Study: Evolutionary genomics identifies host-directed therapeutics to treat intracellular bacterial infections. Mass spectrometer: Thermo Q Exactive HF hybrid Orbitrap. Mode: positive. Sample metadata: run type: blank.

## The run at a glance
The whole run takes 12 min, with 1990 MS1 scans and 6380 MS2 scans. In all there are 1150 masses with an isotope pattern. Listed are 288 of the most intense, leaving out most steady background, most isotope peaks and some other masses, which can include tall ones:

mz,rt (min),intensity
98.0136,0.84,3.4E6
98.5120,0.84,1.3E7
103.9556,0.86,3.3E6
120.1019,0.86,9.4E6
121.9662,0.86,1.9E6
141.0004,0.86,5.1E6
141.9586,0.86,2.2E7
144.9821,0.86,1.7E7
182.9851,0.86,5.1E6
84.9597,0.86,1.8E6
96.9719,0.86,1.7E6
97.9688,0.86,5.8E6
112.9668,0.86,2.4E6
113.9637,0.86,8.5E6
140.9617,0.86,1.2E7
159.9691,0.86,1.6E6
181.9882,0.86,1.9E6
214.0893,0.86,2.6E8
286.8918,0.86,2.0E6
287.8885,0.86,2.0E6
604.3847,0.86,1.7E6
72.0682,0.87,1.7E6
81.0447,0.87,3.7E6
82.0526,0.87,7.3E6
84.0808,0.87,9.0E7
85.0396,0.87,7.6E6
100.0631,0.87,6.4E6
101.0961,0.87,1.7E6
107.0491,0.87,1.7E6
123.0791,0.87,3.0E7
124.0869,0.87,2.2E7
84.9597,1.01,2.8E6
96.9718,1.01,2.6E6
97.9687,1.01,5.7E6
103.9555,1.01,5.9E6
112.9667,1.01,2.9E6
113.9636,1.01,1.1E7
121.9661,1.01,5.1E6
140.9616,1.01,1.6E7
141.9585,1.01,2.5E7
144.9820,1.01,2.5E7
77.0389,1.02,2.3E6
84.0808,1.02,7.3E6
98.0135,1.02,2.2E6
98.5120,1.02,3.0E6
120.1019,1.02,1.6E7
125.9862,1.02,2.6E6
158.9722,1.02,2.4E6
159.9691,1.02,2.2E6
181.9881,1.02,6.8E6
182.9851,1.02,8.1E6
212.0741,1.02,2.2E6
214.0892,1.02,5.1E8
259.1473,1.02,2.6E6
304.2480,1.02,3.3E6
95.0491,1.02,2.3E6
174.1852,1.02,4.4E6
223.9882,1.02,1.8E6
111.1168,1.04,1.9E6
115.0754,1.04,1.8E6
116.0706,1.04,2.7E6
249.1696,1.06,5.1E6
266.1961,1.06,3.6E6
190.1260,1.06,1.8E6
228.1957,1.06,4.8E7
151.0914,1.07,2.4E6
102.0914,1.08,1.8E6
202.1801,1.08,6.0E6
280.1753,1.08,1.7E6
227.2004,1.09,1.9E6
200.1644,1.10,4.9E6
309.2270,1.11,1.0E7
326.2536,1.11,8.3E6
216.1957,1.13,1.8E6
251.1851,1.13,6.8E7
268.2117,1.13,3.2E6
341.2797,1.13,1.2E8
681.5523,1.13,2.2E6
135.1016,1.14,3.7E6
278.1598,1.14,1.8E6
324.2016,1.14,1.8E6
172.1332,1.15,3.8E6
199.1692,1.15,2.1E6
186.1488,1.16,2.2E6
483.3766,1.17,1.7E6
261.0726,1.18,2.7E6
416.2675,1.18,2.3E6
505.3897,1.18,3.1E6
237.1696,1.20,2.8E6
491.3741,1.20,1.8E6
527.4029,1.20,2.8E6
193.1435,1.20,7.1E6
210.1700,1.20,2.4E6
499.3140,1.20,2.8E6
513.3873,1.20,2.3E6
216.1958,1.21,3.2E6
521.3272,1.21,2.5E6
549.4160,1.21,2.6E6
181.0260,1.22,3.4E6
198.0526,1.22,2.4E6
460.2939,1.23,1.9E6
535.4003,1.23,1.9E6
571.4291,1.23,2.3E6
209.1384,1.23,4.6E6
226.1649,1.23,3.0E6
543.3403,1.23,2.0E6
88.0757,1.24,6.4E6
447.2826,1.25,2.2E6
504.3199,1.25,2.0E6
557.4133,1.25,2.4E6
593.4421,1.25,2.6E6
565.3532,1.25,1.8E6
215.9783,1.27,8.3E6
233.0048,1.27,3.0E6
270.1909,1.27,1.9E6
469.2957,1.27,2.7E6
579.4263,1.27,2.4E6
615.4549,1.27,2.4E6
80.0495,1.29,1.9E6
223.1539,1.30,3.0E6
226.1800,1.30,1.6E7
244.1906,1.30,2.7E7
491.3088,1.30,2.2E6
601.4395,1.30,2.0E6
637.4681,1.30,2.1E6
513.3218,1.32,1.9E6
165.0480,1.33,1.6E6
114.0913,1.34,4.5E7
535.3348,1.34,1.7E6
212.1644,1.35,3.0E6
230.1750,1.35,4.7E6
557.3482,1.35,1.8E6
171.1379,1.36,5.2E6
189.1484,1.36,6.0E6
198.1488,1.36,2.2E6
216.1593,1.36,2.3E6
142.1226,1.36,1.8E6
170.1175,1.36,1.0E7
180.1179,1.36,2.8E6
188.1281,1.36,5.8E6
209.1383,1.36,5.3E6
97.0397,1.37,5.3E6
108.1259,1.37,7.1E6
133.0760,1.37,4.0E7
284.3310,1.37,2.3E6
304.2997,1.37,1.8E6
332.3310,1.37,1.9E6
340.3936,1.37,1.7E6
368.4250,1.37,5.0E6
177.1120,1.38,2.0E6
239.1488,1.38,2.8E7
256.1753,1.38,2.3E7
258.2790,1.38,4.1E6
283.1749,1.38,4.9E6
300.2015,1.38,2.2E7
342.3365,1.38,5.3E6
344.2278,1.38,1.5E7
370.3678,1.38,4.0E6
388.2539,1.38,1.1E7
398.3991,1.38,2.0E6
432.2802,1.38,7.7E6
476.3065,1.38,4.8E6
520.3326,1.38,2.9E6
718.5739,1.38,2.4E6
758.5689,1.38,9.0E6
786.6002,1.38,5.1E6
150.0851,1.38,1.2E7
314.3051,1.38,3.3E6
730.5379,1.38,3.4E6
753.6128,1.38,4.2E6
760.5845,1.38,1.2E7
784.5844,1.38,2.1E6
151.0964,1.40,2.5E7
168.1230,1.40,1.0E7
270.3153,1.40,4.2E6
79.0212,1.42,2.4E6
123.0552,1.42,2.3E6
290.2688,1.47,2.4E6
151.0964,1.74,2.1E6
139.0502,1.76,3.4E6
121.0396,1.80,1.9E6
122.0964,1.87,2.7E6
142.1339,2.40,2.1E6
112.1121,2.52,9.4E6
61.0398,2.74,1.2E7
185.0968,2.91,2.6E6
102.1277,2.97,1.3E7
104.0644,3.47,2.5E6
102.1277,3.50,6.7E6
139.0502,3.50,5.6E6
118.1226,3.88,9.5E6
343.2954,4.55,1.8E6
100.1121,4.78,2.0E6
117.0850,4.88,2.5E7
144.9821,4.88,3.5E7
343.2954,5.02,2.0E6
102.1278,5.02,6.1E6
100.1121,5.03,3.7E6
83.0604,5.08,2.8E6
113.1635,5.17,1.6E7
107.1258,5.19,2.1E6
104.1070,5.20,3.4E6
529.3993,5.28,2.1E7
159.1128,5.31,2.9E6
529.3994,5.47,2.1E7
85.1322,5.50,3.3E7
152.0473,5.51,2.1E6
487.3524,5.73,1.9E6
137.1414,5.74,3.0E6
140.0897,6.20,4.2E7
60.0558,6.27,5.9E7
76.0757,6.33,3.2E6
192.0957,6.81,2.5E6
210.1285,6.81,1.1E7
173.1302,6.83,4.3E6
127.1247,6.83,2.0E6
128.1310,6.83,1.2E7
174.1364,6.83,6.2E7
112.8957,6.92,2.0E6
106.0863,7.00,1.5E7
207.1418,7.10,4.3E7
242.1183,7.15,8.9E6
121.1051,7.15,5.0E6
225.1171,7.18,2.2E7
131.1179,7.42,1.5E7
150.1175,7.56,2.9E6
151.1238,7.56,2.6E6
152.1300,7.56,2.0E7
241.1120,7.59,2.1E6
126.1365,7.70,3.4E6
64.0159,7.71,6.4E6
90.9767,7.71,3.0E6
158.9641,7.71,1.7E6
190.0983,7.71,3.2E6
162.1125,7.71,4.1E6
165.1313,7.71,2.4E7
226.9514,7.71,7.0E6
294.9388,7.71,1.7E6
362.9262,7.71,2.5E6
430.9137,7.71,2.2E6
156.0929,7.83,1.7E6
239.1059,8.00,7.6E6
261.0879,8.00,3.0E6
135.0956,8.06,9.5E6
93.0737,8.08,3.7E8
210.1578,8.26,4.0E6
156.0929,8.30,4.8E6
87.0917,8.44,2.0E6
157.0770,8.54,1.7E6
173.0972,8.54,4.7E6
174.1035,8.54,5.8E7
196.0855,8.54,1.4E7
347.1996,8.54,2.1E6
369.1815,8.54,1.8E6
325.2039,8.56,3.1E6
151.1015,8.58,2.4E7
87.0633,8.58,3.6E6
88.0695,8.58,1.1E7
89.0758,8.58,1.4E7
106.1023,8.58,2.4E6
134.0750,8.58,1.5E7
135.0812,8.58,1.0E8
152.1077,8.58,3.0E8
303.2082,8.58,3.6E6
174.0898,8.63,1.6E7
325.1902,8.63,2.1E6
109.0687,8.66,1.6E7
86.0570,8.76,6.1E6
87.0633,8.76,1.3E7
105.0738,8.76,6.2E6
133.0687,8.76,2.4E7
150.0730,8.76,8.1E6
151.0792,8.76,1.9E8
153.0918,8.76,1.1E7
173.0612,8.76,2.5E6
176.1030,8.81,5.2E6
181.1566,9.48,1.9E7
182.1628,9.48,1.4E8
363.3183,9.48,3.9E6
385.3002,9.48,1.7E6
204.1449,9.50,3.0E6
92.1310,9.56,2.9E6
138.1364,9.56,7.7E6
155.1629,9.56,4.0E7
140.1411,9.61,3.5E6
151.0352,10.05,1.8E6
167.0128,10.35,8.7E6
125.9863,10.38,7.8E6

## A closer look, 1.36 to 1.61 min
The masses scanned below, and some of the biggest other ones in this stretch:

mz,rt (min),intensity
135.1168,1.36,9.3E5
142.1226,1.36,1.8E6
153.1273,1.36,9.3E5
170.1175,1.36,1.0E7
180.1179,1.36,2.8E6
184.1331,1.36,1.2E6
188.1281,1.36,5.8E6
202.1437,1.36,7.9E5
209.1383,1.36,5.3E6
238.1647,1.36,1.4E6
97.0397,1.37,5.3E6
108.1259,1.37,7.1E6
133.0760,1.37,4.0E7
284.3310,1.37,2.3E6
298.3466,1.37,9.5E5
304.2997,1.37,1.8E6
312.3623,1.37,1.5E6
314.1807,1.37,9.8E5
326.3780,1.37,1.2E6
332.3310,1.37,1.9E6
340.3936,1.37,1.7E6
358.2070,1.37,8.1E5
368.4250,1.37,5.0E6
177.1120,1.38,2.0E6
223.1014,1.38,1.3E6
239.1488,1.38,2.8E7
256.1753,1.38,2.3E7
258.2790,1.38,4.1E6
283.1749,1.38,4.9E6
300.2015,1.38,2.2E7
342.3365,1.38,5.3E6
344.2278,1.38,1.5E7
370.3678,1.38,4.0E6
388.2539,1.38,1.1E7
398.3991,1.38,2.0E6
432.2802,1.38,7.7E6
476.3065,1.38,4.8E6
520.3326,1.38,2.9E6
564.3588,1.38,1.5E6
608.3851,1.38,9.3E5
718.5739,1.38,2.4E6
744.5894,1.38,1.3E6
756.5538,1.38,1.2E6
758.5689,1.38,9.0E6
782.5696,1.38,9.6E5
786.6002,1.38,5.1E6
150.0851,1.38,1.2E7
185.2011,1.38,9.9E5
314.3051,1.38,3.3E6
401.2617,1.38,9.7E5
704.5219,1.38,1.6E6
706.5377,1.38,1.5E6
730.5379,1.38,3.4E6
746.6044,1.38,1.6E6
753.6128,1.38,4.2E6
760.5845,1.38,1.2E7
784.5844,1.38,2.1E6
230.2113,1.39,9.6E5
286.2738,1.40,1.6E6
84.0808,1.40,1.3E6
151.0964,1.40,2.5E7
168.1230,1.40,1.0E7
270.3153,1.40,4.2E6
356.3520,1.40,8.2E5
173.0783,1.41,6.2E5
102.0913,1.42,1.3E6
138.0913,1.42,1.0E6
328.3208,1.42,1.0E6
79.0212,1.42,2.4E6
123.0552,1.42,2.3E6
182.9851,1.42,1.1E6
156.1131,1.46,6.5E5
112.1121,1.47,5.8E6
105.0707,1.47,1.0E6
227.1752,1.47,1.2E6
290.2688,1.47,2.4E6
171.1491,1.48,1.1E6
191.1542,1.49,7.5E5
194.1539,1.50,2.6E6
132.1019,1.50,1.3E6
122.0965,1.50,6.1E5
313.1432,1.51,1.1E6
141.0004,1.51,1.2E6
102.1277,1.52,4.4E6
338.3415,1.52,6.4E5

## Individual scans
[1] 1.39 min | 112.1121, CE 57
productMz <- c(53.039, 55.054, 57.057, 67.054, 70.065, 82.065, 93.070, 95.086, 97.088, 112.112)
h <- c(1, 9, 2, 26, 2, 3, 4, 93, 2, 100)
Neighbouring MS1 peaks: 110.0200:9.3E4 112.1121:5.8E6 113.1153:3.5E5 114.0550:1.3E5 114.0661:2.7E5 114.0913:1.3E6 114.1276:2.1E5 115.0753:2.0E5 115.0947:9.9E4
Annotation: Composition C7H14N+; not identified further. (p = 1.00).
Fragment ions:
55.054 C4H7+ (C3H7N lost)
67.054 C5H7+ (C2H7N lost)
95.086 C7H11+ (NH3 lost)
112.112 precursor

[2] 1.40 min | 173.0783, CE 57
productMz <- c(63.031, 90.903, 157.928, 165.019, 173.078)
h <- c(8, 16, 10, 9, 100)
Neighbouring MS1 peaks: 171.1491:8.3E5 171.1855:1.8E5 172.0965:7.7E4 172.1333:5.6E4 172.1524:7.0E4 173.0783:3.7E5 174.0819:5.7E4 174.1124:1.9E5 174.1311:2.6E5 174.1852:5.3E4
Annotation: Likely inorganic or metal-containing ion. This scan alone may not settle the call. (p = 0.78)

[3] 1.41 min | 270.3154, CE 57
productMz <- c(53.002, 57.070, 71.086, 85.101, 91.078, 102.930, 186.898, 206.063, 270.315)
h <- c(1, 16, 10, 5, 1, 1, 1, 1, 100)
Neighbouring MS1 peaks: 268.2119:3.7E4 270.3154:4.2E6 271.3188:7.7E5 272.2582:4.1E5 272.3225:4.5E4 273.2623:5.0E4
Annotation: Composition C18H40N+; not identified further. (p = 1.00).
Fragment ions:
57.070 C4H9+
71.086 C5H11+
85.101 C6H13+
270.315 precursor

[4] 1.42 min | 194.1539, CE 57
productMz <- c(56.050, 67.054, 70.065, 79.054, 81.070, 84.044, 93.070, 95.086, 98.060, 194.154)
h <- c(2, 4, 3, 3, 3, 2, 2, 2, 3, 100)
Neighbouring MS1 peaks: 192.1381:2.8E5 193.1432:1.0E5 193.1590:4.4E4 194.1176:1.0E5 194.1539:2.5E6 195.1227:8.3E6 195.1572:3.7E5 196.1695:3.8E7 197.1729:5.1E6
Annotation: Ion C12H20NO+, likely [M+H]+ of C12H19NO; structure open. (p = 0.86).
Possible structures for C12H19NO [M+H]+ (probability):
1-azatricyclo[7.3.1.05,13]tridecan-2-one, O=C1CCC2CCCC3CCCN1C32 (0.15)
4-methyl-9-azatricyclo[7.3.0.03,5]dodecan-8-one, CC1C2CCC(=O)N3CCCC3CC12 (0.06)
C=CCC1CCCC(=O)N2CCCC12 (0.05)
not listed (0.74)
Fragment ions:
56.050 C3H6N+
67.054 C5H7+
70.065 C4H8N+
79.054 C6H7+
81.070 C6H9+
84.044 C4H6NO+
93.070 C7H9+
95.086 C7H11+ (C5H9NO lost)
98.060 C5H8NO+ (C7H12 lost)
194.154 precursor

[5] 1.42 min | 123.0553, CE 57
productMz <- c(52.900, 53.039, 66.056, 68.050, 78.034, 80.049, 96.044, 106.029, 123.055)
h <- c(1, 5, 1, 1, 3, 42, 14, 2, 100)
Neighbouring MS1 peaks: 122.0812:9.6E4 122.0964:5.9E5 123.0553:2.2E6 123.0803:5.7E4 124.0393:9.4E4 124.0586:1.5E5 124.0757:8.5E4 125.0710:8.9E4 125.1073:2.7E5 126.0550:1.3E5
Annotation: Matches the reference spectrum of Nicotinamide. Formula C6H6N2O, ion [M+H]+, structure NC(=O)c1cccnc1. (Pyridines and derivatives).
Fragment ions:
53.039 C4H5+ (C2H2N2O lost)
68.050 C4H6N+ (C2HNO lost)
78.034 C5H4N+ (CH3NO lost)
80.049 C5H6N+ (HNCO lost)
96.044 C5H6NO+ (HCN lost)
106.029 C6H4NO+ (NH3 lost)
123.055 precursor

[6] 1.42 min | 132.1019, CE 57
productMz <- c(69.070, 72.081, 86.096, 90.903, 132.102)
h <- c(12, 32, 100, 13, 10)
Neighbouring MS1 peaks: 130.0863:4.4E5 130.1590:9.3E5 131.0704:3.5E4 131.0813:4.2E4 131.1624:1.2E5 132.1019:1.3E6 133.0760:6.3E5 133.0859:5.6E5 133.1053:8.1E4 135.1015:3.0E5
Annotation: [M+H]+ of C6H13NO2; a weak lead is Leucine, CC(C)CC(N)C(=O)O or something close to it. (p = 0.54). Likely class: Carboxylic acids and derivatives.
Possible structures for C6H13NO2 [M+H]+ (probability):
Leucine, CC(C)CC(N)C(=O)O (0.27)
Isoleucine, CCC(C)C(N)C(=O)O (0.09)
not listed (0.64)
Fragment ions:
69.070 C5H9+ (CH5NO2 lost)
72.081 C4H10N+ (C2H4O2 lost)
86.096 C5H12N+ (CH2O2 lost)
132.102 precursor

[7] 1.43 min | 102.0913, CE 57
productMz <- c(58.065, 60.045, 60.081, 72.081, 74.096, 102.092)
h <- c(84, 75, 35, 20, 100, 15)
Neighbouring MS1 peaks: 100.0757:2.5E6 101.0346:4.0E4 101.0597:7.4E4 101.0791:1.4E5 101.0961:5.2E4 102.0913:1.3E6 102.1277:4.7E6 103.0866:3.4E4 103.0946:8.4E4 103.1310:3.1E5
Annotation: Tentative composition C5H12NO+. (p = 0.81) The spectrum may be mixed.
Fragment ions:
58.065 C3H8N+ (C2H4O lost)
60.045 C2H6NO+ (C3H6 lost)
60.081 C3H10N+ (C2H2O lost)
72.081 C4H10N+ (CH2O lost)
74.096 C4H12N+ (CO lost)
102.092 precursor

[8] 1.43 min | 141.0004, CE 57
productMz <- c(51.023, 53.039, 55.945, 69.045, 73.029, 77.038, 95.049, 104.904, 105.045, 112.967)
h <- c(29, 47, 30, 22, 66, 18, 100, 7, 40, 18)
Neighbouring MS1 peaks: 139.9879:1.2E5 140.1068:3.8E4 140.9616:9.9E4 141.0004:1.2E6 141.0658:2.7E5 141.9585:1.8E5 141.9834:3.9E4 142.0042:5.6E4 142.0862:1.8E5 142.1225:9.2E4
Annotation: Composition C6H5O2S+; not identified further. Some main peaks are unassigned, so the spectrum may be mixed.

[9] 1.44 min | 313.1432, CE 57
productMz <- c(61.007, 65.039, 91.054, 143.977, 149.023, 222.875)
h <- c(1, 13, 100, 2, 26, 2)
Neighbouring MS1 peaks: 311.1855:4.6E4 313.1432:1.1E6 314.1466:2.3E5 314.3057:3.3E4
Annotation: Composition C19H21O4+; not identified further. (p = 1.00). Likely class: Benzene and substituted derivatives.
Fragment ions:
65.039 C5H5+
91.054 C7H7+
149.023 C8H5O3+

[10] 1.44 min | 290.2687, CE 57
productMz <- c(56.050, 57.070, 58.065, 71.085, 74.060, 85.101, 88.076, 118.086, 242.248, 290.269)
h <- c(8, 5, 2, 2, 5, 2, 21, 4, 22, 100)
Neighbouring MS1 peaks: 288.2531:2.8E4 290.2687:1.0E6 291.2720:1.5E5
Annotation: Composition C16H36NO3+; not identified further. (p = 0.99). Likely class: Organonitrogen compounds.
Fragment ions:
56.050 C3H6N+
57.070 C4H9+
58.065 C3H8N+
71.085 C5H11+
74.060 C3H8NO+
85.101 C6H13+
88.076 C4H10NO+
118.086 C5H12NO2+
242.248 C15H32NO+ (CH4O2 lost)
290.269 precursor

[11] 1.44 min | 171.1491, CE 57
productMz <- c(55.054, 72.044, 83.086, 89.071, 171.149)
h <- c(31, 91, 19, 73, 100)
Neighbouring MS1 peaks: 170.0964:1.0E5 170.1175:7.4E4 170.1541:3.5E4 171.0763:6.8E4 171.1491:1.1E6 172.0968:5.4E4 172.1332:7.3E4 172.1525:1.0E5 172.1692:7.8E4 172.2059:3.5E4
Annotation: Ion C9H19N2O+, likely [M+H]+ of C9H18N2O; structure open. (p = 0.90).
Possible structures for C9H18N2O [M+H]+ (probability):
3-Cyclohexyl-1,1-dimethylurea, CN(C)C(=O)NC1CCCCC1 (0.28)
not listed (0.72)
Fragment ions:
55.054 C4H7+
72.044 C3H6NO+ (C6H13N lost)
83.086 C6H11+ (C3H8N2O lost)
89.071 C3H9N2O+ (C6H10 lost)
171.149 precursor

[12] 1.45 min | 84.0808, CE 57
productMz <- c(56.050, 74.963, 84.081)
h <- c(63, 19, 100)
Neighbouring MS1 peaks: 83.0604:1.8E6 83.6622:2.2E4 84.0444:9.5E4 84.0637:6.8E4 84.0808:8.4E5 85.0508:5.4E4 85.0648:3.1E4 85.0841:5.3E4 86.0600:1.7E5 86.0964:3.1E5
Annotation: Composition C5H10N+; not identified further. May be an in-source fragment. (p = 0.98).
Fragment ions:
56.050 C3H6N+ (C2H4 lost)
84.081 precursor

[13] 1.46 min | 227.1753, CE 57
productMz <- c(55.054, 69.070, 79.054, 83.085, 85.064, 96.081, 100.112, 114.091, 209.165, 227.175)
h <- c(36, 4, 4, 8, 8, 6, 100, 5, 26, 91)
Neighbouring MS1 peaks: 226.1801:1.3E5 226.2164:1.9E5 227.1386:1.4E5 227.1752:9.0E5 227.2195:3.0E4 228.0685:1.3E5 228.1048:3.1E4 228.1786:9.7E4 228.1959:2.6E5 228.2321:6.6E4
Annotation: Tentative composition C12H23N2O2+. (p = 0.86).
Fragment ions:
55.054 C4H7+
83.085 C6H11+
85.064 C5H9O+
96.081 C6H10N+
100.112 C6H14N+
114.091 C6H12NO+
209.165 C12H21N2O+ (H2O lost)
227.175 precursor

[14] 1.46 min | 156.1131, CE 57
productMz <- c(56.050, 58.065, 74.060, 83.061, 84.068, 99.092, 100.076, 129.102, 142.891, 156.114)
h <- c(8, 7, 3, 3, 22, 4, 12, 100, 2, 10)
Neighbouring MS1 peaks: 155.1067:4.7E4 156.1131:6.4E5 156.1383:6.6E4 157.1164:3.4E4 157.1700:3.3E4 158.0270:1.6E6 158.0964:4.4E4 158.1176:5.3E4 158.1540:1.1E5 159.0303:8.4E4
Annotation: Ion C7H14N3O+, likely [M+H]+ of C7H13N3O; structure open. (p = 0.99).
Possible structures for C7H13N3O [M+H]+ (probability):
3-hydroxy-2-piperazin-1-ylpropanenitrile, N#CC(CO)N1CCNCC1 (0.44)
1-(2-hydroxyethyl)piperazine-2-carbonitrile, N#CC1CNCCN1CCO (0.17)
N#CC1CN(CCO)CCN1 (in silico) (0.04)
not listed (0.35)
Fragment ions:
56.050 C3H6N+
58.065 C3H8N+ (C4H6N2O lost)
99.092 C5H11N2+ (C2H3NO lost)
100.076 C5H10NO+ (C2H4N2 lost)
129.102 C6H13N2O+ (HCN lost)
156.114 precursor

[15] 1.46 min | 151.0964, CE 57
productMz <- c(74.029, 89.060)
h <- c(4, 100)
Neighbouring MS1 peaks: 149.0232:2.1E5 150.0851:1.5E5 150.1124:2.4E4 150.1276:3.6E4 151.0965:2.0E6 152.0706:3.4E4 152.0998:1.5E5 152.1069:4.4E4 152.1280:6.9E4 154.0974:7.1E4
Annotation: Composition C6H15O4+; not identified further. (p = 1.00).
Possible structures for C6H14O4 [M+H]+ (probability):
Triethylene glycol, OCCOCCOCCO (0.21)
not listed (0.79)
Fragment ions:
89.060 C4H9O2+ (C2H6O2 lost)

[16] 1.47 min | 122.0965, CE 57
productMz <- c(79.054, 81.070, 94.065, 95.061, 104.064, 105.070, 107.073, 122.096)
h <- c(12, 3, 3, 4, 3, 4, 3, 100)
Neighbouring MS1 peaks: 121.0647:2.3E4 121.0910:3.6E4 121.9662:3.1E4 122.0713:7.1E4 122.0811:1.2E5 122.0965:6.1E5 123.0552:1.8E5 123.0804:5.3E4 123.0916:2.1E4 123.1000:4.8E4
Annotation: Ion C8H12N+, likely [M+H]+ of C8H11N; structure open. (p = 0.96).
Possible structures for C8H11N [M+H]+ (probability):
3,5-Xylidine, Cc1cc(C)cc(N)c1 (0.25)
2,5-Xylidine, Cc1ccc(C)c(N)c1 (0.05)
2,6-Xylidine, Cc1cccc(C)c1N (0.05)
not listed (0.65)
Fragment ions:
79.054 C6H7+ (C2H5N lost)
81.070 C6H9+ (C2H3N lost)
94.065 C6H8N+ (C2H4 lost)
105.070 C8H9+ (NH3 lost)
107.073 C7H9N+•
122.096 precursor

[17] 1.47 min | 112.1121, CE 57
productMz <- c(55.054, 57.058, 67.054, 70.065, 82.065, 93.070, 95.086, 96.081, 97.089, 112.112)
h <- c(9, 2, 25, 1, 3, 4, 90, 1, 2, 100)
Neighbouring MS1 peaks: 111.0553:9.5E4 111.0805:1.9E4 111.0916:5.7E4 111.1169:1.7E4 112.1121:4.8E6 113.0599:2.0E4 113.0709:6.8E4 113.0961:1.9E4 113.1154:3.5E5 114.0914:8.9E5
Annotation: Composition C7H14N+; not identified further. (p = 1.00).
Fragment ions:
55.054 C4H7+ (C3H7N lost)
67.054 C5H7+ (C2H7N lost)
95.086 C7H11+ (NH3 lost)
112.112 precursor

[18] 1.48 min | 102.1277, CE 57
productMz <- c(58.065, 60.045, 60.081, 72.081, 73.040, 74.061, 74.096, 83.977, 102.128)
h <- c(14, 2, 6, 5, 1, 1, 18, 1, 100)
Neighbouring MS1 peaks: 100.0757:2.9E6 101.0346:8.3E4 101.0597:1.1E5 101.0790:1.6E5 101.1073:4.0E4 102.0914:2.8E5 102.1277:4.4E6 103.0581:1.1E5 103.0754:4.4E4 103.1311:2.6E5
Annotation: Composition C6H16N+; not identified further. (p = 1.00). Likely class: Organonitrogen compounds.
Fragment ions:
58.065 C3H8N+ (C3H8 lost)
60.081 C3H10N+ (C3H6 lost)
72.081 C4H10N+ (C2H6 lost)
74.096 C4H12N+ (C2H4 lost)
102.128 precursor

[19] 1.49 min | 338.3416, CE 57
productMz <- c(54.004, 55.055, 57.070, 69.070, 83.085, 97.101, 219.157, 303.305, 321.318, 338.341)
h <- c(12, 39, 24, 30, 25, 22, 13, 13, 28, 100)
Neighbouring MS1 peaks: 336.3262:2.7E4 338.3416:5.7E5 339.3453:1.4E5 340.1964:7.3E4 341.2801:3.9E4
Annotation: Composition C22H44NO+; not identified further. (p = 1.00).
Fragment ions:
55.055 C4H7+
57.070 C4H9+
69.070 C5H9+
83.085 C6H11+
97.101 C7H13+
303.305 C22H39+ (H2O + NH3 lost)
338.341 precursor

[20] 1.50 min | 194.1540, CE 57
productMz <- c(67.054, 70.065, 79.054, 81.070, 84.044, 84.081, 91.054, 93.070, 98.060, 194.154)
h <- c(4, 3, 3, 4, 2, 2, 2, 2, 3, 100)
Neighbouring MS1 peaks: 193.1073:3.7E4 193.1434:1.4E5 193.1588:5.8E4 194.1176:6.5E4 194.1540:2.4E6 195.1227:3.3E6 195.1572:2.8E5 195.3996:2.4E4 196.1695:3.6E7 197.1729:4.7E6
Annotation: Ion C12H20NO+, likely [M+H]+ of C12H19NO; structure open. (p = 0.86).
Possible structures for C12H19NO [M+H]+ (probability):
1-azatricyclo[7.3.1.05,13]tridecan-2-one, O=C1CCC2CCCC3CCCN1C32 (0.15)
4-methyl-9-azatricyclo[7.3.0.03,5]dodecan-8-one, CC1C2CCC(=O)N3CCCC3CC12 (0.06)
C=CCC1CCCC(=O)N2CCCC12 (0.05)
not listed (0.74)
Fragment ions:
67.054 C5H7+
70.065 C4H8N+
79.054 C6H7+
81.070 C6H9+
84.044 C4H6NO+
84.081 C5H10N+
91.054 C7H7+
93.070 C7H9+
98.060 C5H8NO+ (C7H12 lost)
194.154 precursor

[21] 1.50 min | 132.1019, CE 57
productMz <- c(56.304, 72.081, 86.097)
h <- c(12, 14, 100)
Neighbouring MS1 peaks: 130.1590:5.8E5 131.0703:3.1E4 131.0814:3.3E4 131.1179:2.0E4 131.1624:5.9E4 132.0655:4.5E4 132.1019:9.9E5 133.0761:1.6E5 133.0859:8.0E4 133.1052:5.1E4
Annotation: [M+H]+ of C6H13NO2; a weak lead is Leucine, CC(C)CC(N)C(=O)O or something close to it. (p = 0.55). Likely class: Carboxylic acids and derivatives.
Possible structures for C6H13NO2 [M+H]+ (probability):
Leucine, CC(C)CC(N)C(=O)O (0.27)
Isoleucine, CCC(C)C(N)C(=O)O (0.09)
not listed (0.64)
Fragment ions:
72.081 C4H10N+ (C2H4O2 lost)
86.097 C5H12N+ (CH2O2 lost)

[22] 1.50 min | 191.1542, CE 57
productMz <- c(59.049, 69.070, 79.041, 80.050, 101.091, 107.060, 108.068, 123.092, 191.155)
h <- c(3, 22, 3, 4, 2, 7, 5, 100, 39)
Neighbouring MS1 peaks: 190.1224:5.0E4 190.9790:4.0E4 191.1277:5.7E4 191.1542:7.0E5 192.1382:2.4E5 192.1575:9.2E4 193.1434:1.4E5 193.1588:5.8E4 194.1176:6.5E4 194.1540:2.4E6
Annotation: Composition C12H19N2+; not identified further. (p = 0.99).
Possible structures for C12H19N2 [M]+ (probability):
CC(C)=CC[n+]1ccc(N(C)C)cc1 (in silico) (0.12)
not listed (0.88)
Fragment ions:
69.070 C5H9+
107.060 C6H7N2+ (C6H12 lost)
123.092 C7H11N2+ (C5H8 lost)
191.155 precursor

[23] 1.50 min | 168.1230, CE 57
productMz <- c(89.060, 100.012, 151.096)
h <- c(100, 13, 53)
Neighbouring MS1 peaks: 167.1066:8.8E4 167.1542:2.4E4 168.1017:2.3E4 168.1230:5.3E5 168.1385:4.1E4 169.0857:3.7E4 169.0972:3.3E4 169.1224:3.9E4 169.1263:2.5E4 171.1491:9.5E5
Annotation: Appears at about the same time as scan 15, and together they fit one molecule, C6H14O4, as [M+H]+ there and [M+NH4]+ here. So this ion is probably C6H18NO4+.
Possible structures for C6H14O4 [M+NH4]+ (probability):
Triethylene glycol, OCCOCCOCCO (0.41)
not listed (0.59)
Fragment ions:
89.060 C4H9O2+
151.096 C6H15O4+ (NH3 lost)

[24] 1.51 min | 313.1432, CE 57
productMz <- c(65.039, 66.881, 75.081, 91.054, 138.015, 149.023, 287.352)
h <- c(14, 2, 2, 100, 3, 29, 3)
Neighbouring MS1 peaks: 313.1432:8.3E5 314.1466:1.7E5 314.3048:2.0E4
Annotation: Composition C19H21O4+; not identified further. (p = 1.00). Likely class: Benzene and substituted derivatives.
Fragment ions:
65.039 C5H5+
91.054 C7H7+
149.023 C8H5O3+

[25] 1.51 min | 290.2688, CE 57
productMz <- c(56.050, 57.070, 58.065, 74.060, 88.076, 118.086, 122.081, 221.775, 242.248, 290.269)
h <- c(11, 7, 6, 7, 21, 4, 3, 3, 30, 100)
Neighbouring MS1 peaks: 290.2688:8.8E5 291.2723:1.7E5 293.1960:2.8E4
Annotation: Composition C16H36NO3+; not identified further. (p = 0.99). Likely class: Organonitrogen compounds.
Fragment ions:
56.050 C3H6N+
57.070 C4H9+
58.065 C3H8N+
74.060 C3H8NO+
88.076 C4H10NO+
118.086 C5H12NO2+
122.081 C4H12NO3+
242.248 C15H32NO+ (CH4O2 lost)
290.269 precursor

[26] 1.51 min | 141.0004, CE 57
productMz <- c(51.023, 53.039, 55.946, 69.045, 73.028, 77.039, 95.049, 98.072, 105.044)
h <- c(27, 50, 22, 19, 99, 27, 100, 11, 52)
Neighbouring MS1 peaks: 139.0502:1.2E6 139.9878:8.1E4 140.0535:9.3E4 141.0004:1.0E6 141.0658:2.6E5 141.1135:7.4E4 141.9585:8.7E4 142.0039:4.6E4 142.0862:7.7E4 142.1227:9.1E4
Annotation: Composition C6H5O2S+; not identified further.

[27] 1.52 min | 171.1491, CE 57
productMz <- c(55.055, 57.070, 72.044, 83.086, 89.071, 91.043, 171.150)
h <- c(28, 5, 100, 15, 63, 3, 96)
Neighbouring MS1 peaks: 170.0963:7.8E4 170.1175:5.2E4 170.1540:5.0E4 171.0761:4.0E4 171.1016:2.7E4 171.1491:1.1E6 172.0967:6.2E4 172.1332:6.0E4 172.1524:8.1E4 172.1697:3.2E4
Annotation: Ion C9H19N2O+, likely [M+H]+ of C9H18N2O; structure open. (p = 0.89).
Possible structures for C9H18N2O [M+H]+ (probability):
3-Cyclohexyl-1,1-dimethylurea, CN(C)C(=O)NC1CCCCC1 (0.28)
not listed (0.72)
Fragment ions:
55.055 C4H7+
57.070 C4H9+
72.044 C3H6NO+ (C6H13N lost)
83.086 C6H11+ (C3H8N2O lost)
89.071 C3H9N2O+ (C6H10 lost)
171.150 precursor

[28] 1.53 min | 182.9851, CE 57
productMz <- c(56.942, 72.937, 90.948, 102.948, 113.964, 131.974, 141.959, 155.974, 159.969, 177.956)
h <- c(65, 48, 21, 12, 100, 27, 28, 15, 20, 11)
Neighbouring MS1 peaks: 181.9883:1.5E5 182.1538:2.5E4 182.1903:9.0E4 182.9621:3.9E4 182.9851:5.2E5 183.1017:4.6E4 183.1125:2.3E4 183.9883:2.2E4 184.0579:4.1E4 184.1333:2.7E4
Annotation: Likely inorganic or metal-containing ion. (p = 0.80)

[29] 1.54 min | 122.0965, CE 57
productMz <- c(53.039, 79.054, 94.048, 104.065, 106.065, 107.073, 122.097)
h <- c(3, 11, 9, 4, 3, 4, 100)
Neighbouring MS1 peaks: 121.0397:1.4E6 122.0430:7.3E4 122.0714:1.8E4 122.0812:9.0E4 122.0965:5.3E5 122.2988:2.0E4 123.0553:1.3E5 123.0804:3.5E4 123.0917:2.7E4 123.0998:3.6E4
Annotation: Ion C8H12N+, likely [M+H]+ of C8H11N; structure open. (p = 0.71).
Possible structures for C8H11N [M+H]+ (probability):
2,4,6-Trimethylpyridine, Cc1cc(C)nc(C)c1 (0.16)
not listed (0.84)
Fragment ions:
53.039 C4H5+ (C4H7N lost)
79.054 C6H7+ (C2H5N lost)
106.065 C7H8N+ (CH4 lost)
107.073 C7H9N+•
122.097 precursor

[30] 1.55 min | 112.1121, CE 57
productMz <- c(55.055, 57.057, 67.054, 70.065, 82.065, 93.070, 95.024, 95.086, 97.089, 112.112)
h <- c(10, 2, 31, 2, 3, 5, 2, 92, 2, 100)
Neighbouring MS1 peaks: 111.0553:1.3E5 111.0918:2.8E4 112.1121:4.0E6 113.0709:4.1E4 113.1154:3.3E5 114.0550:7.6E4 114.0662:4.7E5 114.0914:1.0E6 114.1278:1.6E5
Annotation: Composition C7H14N+; not identified further. (p = 1.00).
Fragment ions:
55.055 C4H7+ (C3H7N lost)
67.054 C5H7+ (C2H7N lost)
95.086 C7H11+ (NH3 lost)
112.112 precursor

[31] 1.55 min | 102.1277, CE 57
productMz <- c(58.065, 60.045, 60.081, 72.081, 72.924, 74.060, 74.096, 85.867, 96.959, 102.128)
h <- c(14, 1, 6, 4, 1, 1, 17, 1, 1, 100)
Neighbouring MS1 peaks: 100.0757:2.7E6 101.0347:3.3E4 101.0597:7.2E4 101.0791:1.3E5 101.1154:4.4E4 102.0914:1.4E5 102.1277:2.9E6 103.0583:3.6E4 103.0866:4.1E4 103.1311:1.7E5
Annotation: Likely Triethylamine, CCN(CC)CC (C6H15N, [M+H]+). (p = 0.75). Likely class: Organonitrogen compounds.
Possible structures for C6H15N [M+H]+ (probability):
Triethylamine, CCN(CC)CC (0.75)
not listed (0.25)
Fragment ions:
58.065 C3H8N+ (C3H8 lost)
60.081 C3H10N+ (C3H6 lost)
72.081 C4H10N+ (C2H6 lost)
74.096 C4H12N+ (C2H4 lost)
102.128 precursor

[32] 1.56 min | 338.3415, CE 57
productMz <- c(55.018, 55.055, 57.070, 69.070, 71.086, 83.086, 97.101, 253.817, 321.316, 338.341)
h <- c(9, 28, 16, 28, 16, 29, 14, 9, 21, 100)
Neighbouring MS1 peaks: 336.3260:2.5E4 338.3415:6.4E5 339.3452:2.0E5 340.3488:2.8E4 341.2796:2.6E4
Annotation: Composition C22H44NO+; not identified further. (p = 1.00).
Fragment ions:
55.018 C3H3O+
55.055 C4H7+
57.070 C4H9+
69.070 C5H9+
71.086 C5H11+
83.086 C6H11+
97.101 C7H13+
321.316 C22H41O+ (NH3 lost)
338.341 precursor

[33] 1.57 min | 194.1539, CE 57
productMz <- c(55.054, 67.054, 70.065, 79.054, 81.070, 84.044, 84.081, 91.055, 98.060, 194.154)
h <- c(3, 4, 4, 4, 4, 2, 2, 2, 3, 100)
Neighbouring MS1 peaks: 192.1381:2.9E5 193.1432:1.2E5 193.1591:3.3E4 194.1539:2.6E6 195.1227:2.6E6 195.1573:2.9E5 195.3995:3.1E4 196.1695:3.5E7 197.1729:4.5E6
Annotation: Ion C12H20NO+, likely [M+H]+ of C12H19NO; structure open. (p = 0.86).
Possible structures for C12H19NO [M+H]+ (probability):
1-azatricyclo[7.3.1.05,13]tridecan-2-one, O=C1CCC2CCCC3CCCN1C32 (0.15)
4-methyl-9-azatricyclo[7.3.0.03,5]dodecan-8-one, CC1C2CCC(=O)N3CCCC3CC12 (0.06)
C=CCC1CCCC(=O)N2CCCC12 (0.05)
not listed (0.74)
Fragment ions:
55.054 C4H7+
67.054 C5H7+
70.065 C4H8N+
79.054 C6H7+
81.070 C6H9+
84.044 C4H6NO+
84.081 C5H10N+
91.055 C7H7+
98.060 C5H8NO+ (C7H12 lost)
194.154 precursor

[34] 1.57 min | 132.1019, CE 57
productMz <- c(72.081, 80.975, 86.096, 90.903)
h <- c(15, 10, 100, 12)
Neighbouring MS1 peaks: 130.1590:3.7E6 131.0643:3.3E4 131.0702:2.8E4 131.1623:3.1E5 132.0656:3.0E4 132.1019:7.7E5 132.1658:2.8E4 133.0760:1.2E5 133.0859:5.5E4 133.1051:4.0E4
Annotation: Ion C6H14NO2+, likely [M+H]+ of C6H13NO2; structure open. (p = 0.85). Likely class: Carboxylic acids and derivatives.
Fragment ions:
72.081 C4H10N+ (C2H4O2 lost)
86.096 C5H12N+ (CH2O2 lost)

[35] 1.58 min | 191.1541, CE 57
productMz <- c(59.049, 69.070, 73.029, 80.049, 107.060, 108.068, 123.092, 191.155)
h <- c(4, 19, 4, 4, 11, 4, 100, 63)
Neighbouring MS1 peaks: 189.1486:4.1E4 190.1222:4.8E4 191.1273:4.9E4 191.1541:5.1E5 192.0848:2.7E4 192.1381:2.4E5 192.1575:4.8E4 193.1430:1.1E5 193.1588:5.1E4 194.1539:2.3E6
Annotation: Composition C12H19N2+; not identified further. (p = 0.99).
Possible structures for C12H19N2 [M]+ (probability):
CC(C)=CC[n+]1ccc(N(C)C)cc1 (in silico) (0.12)
not listed (0.88)
Fragment ions:
69.070 C5H9+
107.060 C6H7N2+ (C6H12 lost)
123.092 C7H11N2+ (C5H8 lost)
191.155 precursor

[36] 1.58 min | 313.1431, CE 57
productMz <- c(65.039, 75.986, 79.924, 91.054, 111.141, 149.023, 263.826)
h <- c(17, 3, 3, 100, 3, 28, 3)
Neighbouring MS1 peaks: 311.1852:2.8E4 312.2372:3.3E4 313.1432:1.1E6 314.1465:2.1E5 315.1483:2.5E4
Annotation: Composition C19H21O4+; not identified further. (p = 1.00).
Fragment ions:
65.039 C5H5+
91.054 C7H7+
149.023 C8H5O3+

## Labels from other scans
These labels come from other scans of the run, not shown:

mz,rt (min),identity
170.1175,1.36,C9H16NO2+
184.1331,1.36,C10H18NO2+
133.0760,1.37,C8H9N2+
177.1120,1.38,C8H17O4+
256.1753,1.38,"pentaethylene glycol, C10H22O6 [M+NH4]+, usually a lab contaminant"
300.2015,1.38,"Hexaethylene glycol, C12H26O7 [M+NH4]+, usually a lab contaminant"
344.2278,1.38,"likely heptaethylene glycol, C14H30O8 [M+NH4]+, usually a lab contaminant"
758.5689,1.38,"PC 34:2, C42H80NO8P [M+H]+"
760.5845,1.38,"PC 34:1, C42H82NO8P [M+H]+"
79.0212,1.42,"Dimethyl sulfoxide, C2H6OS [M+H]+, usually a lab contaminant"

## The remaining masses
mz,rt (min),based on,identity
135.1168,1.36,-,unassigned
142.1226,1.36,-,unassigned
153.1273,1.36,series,"probably an ethoxylated polymer, one of a series 44.026 Da apart in neutral mass"
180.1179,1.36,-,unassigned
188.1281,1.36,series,"probably an ethoxylated polymer, one of a series 44.026 Da apart in neutral mass"
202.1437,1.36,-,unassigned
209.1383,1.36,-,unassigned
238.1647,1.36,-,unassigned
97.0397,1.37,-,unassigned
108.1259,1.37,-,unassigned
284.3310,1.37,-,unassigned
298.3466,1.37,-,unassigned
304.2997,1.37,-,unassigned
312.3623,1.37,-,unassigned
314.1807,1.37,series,"probably an ethoxylated polymer, one of a series 44.026 Da apart in neutral mass"
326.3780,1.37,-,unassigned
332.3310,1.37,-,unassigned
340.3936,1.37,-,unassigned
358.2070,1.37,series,"probably an ethoxylated polymer, one of a series 44.026 Da apart in neutral mass"
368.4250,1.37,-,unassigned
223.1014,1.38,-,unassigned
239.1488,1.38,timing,"probably [M+H]+ of the molecule that gives 256.1753 (pentaethylene glycol), usually a lab contaminant"
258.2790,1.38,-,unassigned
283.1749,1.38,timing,"probably [M+H]+ of the molecule that gives 300.2015 (Hexaethylene glycol), usually a lab contaminant"
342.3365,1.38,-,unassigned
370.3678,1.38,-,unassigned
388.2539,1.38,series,"probably an ethoxylated polymer, one of a series 44.026 Da apart in neutral mass"
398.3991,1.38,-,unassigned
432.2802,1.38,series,"probably an ethoxylated polymer, one of a series 44.026 Da apart in neutral mass"
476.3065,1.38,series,"probably an ethoxylated polymer, one of a series 44.026 Da apart in neutral mass"
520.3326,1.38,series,"probably an ethoxylated polymer, one of a series 44.026 Da apart in neutral mass"
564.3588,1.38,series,"probably an ethoxylated polymer, one of a series 44.026 Da apart in neutral mass"
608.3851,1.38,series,"probably an ethoxylated polymer, one of a series 44.026 Da apart in neutral mass"
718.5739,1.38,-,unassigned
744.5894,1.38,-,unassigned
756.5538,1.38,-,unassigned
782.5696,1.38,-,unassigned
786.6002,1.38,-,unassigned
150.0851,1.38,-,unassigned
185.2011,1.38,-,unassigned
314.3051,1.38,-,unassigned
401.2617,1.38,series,"probably an ethoxylated polymer, one of a series 44.026 Da apart in neutral mass"
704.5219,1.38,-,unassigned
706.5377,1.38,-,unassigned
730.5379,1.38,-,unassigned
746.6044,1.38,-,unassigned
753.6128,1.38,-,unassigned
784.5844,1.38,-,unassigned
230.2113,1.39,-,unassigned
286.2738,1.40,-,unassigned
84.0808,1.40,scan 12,"probably C5H10N+, in a PEG-type series, so probably a contaminant"
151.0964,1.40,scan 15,"C6H15O4+, which with 173.0783 and 168.1230 fits [M+H]+ of C6H14O4"
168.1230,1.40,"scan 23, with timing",probably [M+NH4]+ of the molecule that gives 151.0964 (C6H14O4)
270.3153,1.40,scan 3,C18H40N+
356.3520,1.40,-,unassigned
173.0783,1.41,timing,probably [M+Na]+ of the molecule that gives 151.0964 (C6H14O4)
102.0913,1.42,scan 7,tentatively C5H12NO+ (the spectrum may be mixed)
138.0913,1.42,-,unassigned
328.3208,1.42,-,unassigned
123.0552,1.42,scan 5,"putatively Nicotinamide, C6H6N2O [M+H]+"
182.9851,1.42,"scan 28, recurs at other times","probably an inorganic or metal-containing ion (perhaps background, or a peak's tail)"
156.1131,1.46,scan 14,probably C7H13N3O [M+H]+
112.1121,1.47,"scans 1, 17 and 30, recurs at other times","C7H14N+ (perhaps background, or a peak's tail)"
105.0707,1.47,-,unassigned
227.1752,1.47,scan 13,tentatively C12H23N2O2+
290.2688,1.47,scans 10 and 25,C16H36NO3+
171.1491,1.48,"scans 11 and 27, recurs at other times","probably C9H18N2O [M+H]+ (perhaps background, or a peak's tail)"
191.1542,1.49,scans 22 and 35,C12H19N2+
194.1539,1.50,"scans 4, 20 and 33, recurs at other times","probably C12H19NO [M+H]+ (perhaps background, or a peak's tail)"
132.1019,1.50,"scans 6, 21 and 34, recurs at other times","tentatively Leucine or an isomer, C6H13NO2 [M+H]+ (perhaps background, or a peak's tail)"
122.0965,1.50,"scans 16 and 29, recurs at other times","probably C8H11N [M+H]+ (perhaps background, or a peak's tail)"
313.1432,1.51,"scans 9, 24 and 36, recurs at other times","C19H21O4+ (perhaps background, or a peak's tail)"
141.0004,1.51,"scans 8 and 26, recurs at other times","probably C6H5O2S+ (the spectrum may be mixed) (perhaps background, or a peak's tail)"
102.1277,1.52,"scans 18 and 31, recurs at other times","likely Triethylamine, C6H15N [M+H]+, usually a lab contaminant (perhaps background, or a peak's tail)"
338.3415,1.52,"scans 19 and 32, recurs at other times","C22H44NO+ (perhaps background, or a peak's tail)"

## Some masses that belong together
- At 1.38 min, 2 masses probably come from one molecule, pentaethylene glycol (C10H22O6), usually a lab contaminant: 256.1753 [M+NH4]+ and 239.1488 [M+H]+.
- At 1.38 min, 2 masses probably come from one molecule, Hexaethylene glycol (C12H26O7), usually a lab contaminant: 300.2015 [M+NH4]+ and 283.1749 [M+H]+.
- At 1.40 min, 3 masses probably come from one molecule, C6H14O4: 151.0964 [M+H]+, 173.0783 [M+Na]+ and 168.1230 [M+NH4]+.